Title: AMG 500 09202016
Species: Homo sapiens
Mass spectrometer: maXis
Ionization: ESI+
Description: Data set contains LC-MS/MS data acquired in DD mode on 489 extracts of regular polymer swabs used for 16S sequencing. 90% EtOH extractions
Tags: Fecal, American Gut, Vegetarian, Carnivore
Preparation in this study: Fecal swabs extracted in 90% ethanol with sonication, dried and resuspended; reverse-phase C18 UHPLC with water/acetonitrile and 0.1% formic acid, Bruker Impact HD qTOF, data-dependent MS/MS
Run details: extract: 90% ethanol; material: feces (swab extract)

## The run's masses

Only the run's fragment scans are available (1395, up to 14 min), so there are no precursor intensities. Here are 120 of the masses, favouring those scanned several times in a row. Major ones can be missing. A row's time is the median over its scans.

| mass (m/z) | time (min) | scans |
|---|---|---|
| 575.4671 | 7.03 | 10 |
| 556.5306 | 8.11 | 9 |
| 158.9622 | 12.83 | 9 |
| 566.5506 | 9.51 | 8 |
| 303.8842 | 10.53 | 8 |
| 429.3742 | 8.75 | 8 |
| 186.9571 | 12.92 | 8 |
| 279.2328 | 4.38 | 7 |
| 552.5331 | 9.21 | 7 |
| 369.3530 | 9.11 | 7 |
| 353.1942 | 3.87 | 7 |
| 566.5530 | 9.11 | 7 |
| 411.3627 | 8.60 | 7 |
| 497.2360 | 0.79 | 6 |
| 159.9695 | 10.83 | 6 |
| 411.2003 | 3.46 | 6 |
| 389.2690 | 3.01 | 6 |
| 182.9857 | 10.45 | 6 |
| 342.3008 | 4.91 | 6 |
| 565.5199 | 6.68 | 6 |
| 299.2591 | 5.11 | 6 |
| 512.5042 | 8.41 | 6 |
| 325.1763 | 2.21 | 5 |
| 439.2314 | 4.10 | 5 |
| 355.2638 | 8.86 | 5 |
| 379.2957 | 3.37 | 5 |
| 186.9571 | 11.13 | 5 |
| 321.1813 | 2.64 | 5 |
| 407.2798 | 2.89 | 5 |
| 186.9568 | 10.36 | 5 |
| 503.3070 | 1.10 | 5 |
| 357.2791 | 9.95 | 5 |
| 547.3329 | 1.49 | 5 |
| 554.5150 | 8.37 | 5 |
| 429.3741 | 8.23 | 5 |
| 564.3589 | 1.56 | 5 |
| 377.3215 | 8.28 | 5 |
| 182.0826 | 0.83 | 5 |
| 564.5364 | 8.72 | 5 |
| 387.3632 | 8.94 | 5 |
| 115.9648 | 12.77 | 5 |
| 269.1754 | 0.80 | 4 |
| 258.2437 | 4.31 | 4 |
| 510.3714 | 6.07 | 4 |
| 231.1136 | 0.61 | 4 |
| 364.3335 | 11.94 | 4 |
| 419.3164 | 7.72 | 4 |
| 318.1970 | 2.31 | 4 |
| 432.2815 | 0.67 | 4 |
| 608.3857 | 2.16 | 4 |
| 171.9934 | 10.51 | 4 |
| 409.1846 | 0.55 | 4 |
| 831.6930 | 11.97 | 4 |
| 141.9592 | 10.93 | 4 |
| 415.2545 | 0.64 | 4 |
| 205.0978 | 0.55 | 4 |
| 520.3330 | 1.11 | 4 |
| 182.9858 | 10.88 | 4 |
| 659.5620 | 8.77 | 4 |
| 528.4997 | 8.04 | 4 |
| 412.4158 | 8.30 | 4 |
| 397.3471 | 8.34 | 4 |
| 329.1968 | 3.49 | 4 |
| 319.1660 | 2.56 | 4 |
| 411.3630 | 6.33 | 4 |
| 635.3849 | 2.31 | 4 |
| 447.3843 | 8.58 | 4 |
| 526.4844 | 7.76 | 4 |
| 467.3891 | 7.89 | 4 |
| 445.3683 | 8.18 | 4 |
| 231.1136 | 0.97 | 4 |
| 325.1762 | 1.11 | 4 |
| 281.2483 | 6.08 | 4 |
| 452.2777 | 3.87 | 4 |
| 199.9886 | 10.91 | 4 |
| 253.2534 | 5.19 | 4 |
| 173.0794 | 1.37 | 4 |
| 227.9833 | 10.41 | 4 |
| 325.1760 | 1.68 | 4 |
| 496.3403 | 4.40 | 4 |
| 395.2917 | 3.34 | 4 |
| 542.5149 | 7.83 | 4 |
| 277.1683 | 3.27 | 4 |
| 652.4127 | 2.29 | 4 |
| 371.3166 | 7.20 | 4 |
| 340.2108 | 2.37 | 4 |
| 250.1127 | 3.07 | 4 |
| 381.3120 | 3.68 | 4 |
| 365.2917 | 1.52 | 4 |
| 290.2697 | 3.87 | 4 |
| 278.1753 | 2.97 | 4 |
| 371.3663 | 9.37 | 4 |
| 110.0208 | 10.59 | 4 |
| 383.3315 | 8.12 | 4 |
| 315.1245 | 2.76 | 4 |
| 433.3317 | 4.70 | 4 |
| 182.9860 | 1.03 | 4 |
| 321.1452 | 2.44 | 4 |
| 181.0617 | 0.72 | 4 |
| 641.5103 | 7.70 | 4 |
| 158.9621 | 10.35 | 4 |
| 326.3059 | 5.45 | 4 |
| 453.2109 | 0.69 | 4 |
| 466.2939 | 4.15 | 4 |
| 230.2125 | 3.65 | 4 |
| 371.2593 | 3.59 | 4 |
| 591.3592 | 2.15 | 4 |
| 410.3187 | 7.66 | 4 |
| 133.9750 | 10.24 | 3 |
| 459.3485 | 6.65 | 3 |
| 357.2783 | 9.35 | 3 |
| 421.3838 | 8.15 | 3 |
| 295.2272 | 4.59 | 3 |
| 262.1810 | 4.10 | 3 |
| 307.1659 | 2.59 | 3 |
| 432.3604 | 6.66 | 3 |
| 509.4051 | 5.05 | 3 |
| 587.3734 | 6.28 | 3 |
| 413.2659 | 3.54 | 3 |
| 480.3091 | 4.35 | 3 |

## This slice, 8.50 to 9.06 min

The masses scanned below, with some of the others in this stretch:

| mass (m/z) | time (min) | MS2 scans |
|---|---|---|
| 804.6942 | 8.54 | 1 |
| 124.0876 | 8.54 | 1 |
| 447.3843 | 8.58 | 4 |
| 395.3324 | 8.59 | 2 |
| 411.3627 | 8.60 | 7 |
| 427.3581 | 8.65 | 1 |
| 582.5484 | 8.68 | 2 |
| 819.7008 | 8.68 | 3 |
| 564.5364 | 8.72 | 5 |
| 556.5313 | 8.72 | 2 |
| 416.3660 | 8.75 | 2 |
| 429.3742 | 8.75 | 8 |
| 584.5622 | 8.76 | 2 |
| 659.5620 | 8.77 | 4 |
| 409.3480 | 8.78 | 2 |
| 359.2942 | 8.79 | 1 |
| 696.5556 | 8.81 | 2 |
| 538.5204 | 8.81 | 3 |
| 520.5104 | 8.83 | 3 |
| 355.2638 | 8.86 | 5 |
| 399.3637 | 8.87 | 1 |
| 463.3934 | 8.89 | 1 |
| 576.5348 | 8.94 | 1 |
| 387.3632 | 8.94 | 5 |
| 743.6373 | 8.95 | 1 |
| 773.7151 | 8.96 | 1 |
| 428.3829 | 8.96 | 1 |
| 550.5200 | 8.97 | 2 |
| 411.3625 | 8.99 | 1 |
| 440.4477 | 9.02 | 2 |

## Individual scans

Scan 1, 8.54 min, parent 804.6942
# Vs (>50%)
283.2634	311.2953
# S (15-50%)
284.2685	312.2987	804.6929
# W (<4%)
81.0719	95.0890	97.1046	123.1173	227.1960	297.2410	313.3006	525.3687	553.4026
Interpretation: Likely CCCCCCCCCCCCCCCCCC(=O)OCCOCCOCCOCCOCCOCCOC(=O)CCCCCCCCCCCCCCC or a close isomer (C46H90O9, [M+NH4]+).
Fragment ions:
  804.6929 C46H94NO9+ (precursor)
  311.2953 C20H39O2+
  283.2634 C18H35O2+

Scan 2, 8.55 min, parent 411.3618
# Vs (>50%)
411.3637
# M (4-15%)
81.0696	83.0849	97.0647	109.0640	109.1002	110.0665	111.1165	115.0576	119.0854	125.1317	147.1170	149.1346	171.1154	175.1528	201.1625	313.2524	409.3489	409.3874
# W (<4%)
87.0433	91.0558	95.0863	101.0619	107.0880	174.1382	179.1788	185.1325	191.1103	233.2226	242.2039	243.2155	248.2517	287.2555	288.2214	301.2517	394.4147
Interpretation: Tentative composition C29H47O+. A better scan would help confirm this.

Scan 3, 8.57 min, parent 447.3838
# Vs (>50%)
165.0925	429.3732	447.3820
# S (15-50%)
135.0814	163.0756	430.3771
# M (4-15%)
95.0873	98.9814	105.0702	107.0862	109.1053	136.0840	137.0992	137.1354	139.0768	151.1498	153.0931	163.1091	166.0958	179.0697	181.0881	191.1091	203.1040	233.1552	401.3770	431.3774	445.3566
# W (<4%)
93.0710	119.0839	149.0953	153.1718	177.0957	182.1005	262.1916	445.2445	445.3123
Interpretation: Losses from the precursor: H2O to 429.3732. Fragments with one fitting formula: 135.0814 C9H11O+, 107.0862 C8H11+, 105.0702 C8H9+.

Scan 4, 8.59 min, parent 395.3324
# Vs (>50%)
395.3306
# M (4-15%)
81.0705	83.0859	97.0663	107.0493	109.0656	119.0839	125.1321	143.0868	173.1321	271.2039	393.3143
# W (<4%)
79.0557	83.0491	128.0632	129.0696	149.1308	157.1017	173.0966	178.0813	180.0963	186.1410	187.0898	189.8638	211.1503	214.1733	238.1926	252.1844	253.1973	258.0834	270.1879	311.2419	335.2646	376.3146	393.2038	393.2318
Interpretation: Tentative composition C28H43O+. A better scan would help confirm this.

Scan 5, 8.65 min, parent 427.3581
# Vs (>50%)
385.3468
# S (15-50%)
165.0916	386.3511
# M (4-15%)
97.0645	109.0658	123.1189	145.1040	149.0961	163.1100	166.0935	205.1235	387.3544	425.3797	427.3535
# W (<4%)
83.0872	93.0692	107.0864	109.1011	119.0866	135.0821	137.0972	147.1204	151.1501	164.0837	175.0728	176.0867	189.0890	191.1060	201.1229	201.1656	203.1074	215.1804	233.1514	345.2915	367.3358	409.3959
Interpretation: Tentative composition C29H47O2+. A better scan would help confirm this.
Fragment ions:
  427.3535 C29H47O2+ (precursor)
  385.3468 C27H45O+ (C2H2O lost)
  205.1235 C13H17O2+
  165.0916 C10H13O2+
  149.0961 C10H13O+
  109.0658 C7H9O+
  97.0645 C6H9O+
Structure candidates for C29H46O2 [M+H]+, most likely first:
  8% CC(C)=CCCC(C)=CCCC(C)CCCC1(C)CCc2c(C)c(O)c(C)c(C)c2O1
  4% Cc1c(C)c2c(c(C)c1O)CCC(C)(CCCC(C)CC=CC(C)C=CCC(C)C)O2
  3% C=CC(C(C)CCC=C(C)CCCC(C)C)C1(C)CCc2c(C)c(O)c(C)c(C)c2O1
  85% other

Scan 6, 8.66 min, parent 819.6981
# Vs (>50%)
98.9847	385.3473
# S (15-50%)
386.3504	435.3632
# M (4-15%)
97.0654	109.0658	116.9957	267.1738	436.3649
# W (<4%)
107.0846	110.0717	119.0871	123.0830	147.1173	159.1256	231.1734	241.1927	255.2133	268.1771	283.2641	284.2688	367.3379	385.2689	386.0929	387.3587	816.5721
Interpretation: Fragments with one fitting formula: 109.0658 C7H9O+, 97.0654 C6H9O+.

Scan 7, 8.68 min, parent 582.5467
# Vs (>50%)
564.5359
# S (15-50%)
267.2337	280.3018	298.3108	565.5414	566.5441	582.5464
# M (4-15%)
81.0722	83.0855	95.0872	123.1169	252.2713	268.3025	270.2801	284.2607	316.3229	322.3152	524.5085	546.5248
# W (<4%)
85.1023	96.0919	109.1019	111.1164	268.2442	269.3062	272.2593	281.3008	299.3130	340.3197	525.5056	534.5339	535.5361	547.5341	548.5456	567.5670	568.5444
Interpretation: Ion C36H72NO4+, likely [M+H]+ of C36H71NO4; structure open. Likely class: Sphingolipids.
Fragment ions:
  582.5464 C36H72NO4+ (precursor)
  564.5359 C36H70NO3+ (H2O lost)
  546.5248 C36H68NO2+ (2 H2O lost)
  316.3229 C19H42NO2+
  298.3108 C19H40NO+
  280.3018 C19H38N+
  270.2801 C17H36NO+
  267.2337 C17H31O2+
  123.1169 C9H15+
  83.0855 C6H11+

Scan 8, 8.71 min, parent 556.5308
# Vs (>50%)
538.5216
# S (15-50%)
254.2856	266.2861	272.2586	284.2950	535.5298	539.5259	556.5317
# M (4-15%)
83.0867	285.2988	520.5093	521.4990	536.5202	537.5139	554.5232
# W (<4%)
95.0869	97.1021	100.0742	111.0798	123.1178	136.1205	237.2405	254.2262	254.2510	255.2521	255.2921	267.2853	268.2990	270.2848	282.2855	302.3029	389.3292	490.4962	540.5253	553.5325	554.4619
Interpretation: Probably Cer 34:0;O3, C34H69NO4, as [M+H]+.
Fragment ions:
  556.5317 C34H70NO4+ (precursor)
  538.5216 C34H68NO3+ (H2O lost)
  520.5093 C34H66NO2+ (2 H2O lost)
  284.2950 C18H38NO+
  272.2586 C16H34NO2+
  266.2861 C18H36N+
  254.2856 C17H36N+
  83.0867 C6H11+

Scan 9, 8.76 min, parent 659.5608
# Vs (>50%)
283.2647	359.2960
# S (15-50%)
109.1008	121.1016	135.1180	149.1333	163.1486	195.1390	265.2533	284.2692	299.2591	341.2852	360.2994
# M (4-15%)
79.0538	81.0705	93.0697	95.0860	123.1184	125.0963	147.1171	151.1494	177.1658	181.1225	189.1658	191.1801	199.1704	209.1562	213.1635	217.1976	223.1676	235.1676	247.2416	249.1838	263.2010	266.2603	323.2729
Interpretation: Ion C42H75O5+, likely [M+H]+ of C42H74O5; structure open.
Fragment ions:
  359.2960 C24H39O2+
  341.2852 C24H37O+
  299.2591 C18H35O3+
  283.2647 C18H35O2+
  265.2533 C18H33O+
  263.2010 C17H27O2+
  213.1635 C16H21+
  199.1704 C12H23O2+
  195.1390 C12H19O2+
  191.1801 C14H23+
  181.1225 C11H17O2+
  163.1486 C12H19+
  151.1494 C11H19+
  149.1333 C11H17+
  147.1171 C11H15+
  135.1180 C10H15+
  125.0963 C8H13O+
  121.1016 C9H13+
  109.1008 C8H13+
  95.0860 C7H11+
  93.0697 C7H9+
  81.0705 C6H9+
  79.0538 C6H7+

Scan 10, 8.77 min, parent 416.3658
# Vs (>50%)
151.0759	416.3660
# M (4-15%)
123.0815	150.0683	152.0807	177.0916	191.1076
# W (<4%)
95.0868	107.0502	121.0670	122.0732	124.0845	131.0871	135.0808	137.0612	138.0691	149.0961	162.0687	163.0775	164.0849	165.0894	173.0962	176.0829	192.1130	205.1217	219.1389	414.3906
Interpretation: Fragments with one fitting formula: 123.0815 C8H11O+. Ranked ion formulas (unconfirmed): C24H51NO2P+, score 0.10.

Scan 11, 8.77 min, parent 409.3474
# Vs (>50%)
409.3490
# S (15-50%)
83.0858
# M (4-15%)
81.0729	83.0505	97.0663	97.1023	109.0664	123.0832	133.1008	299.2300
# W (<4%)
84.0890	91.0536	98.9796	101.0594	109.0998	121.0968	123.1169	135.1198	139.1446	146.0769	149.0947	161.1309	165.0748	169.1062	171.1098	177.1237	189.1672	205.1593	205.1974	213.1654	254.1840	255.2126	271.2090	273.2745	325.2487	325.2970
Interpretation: Tentative composition C29H45O+.

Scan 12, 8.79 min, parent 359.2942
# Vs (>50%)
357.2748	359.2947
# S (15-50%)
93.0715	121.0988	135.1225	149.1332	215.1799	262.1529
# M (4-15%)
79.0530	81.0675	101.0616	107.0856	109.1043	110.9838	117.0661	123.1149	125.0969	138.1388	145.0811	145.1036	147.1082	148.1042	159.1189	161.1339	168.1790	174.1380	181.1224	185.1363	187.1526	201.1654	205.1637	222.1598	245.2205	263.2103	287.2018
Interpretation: Tentative composition C24H39O2+. A better scan would help confirm this. Some main peaks are unassigned, so the spectrum may be mixed.

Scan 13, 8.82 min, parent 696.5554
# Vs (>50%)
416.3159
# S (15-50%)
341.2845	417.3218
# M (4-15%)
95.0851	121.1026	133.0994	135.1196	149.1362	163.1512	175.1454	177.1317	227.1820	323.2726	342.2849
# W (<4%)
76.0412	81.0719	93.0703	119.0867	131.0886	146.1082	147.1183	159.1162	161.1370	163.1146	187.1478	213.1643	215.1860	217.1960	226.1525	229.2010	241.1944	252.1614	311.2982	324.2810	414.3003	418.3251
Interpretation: Tentative composition C44H74NO5+. A better scan would help confirm this.
Fragment ions:
  416.3159 C26H42NO3+
  341.2845 C24H37O+
  95.0851 C7H11+

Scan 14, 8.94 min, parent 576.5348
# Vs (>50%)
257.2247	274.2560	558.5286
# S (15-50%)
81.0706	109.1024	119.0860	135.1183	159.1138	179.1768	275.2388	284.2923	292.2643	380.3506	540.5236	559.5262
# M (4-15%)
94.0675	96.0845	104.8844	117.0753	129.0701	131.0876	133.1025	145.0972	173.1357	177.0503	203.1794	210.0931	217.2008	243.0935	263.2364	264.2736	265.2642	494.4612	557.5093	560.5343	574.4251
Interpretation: Fragments with one fitting formula: 159.1138 C7H15N2O2+, 145.0972 C6H13N2O2+, 129.0701 C10H9+, 119.0860 C9H11+, 81.0706 C6H9+.

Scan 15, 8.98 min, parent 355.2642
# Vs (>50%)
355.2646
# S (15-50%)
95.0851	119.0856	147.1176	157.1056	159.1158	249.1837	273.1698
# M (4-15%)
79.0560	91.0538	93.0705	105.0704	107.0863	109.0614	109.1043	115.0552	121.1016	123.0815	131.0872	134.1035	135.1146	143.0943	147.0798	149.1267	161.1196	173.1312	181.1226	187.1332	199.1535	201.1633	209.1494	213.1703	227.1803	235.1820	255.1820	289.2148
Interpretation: Tentative composition C24H35O2+.

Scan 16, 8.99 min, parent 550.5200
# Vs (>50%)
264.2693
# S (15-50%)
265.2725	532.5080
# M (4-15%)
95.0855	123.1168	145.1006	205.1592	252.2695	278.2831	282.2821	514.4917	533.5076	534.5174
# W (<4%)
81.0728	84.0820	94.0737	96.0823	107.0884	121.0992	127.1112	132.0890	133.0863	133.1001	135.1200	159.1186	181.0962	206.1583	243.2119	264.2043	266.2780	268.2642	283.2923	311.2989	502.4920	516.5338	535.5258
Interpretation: A weak lead: Cer 35:2;O2, C35H67NO3, [M+H]+.
Fragment ions:
  264.2693 C18H34N+
  252.2695 C17H34N+
  205.1592 C14H21O+
  123.1168 C9H15+
  95.0855 C7H11+

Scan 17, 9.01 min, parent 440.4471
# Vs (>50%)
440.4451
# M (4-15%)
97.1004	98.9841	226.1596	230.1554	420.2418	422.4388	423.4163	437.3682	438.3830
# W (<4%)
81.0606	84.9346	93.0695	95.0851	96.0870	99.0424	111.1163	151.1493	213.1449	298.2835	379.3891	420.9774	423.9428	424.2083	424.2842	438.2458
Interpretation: Tentative composition C28H58NO2+.

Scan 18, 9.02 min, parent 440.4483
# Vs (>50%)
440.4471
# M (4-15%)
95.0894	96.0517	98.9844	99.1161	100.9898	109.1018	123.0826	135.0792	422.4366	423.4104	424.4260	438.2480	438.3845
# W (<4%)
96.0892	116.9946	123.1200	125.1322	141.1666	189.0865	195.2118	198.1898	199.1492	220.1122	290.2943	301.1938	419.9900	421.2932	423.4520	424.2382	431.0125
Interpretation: Tentative composition C28H58NO2+. A better scan would help confirm this.

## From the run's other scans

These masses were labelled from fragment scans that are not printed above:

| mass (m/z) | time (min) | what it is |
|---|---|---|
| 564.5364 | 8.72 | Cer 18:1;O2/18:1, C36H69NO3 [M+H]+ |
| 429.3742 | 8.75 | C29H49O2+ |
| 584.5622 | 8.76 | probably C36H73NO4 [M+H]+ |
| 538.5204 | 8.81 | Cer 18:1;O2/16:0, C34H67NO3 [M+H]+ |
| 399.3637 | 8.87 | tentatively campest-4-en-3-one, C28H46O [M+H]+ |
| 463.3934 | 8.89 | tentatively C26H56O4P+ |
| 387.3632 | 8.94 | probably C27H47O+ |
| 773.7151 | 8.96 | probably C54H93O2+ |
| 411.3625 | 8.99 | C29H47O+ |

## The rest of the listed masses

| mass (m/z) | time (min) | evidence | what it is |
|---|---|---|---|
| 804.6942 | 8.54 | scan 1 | likely CCCCCCCCCCCCCCCCCC(=O)OCCOCCOCCOCCOCCOCCOC(=O)CCCCCCCCCCCCCCC or an isomer, C46H90O9 [M+NH4]+, usually a lab contaminant |
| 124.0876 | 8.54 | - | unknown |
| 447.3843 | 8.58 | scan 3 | unknown |
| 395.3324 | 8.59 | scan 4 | tentatively C28H43O+ |
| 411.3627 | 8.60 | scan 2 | tentatively C29H47O+ |
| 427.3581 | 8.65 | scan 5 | tentatively C29H47O2+ |
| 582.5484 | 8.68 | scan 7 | probably C36H71NO4 [M+H]+ |
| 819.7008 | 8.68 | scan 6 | unknown |
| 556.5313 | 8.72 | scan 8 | likely Cer 34:0;O3, C34H69NO4 [M+H]+ |
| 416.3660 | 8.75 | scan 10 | unknown |
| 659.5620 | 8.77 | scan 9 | probably C42H74O5 [M+H]+ |
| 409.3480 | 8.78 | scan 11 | tentatively C29H45O+ |
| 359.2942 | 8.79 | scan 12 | tentatively C24H39O2+ (the spectrum may be mixed) |
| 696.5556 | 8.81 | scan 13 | tentatively C44H74NO5+ |
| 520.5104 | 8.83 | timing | probably [M+H-H2O]+ of the molecule that gives 538.5204 (Cer 18:1;O2/16:0) |
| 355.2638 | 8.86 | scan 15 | tentatively C24H35O2+ |
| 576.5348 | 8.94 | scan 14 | unknown |
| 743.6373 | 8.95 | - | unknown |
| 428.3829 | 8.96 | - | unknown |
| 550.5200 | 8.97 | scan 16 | tentatively Cer 35:2;O2, C35H67NO3 [M+H]+ |
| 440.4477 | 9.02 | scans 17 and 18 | tentatively C28H58NO2+ |

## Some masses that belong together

- At 8.81 min, 2 masses probably come from one molecule, Cer 18:1;O2/16:0 (C34H67NO3): 538.5204 [M+H]+ and 520.5104 [M+H-H2O]+.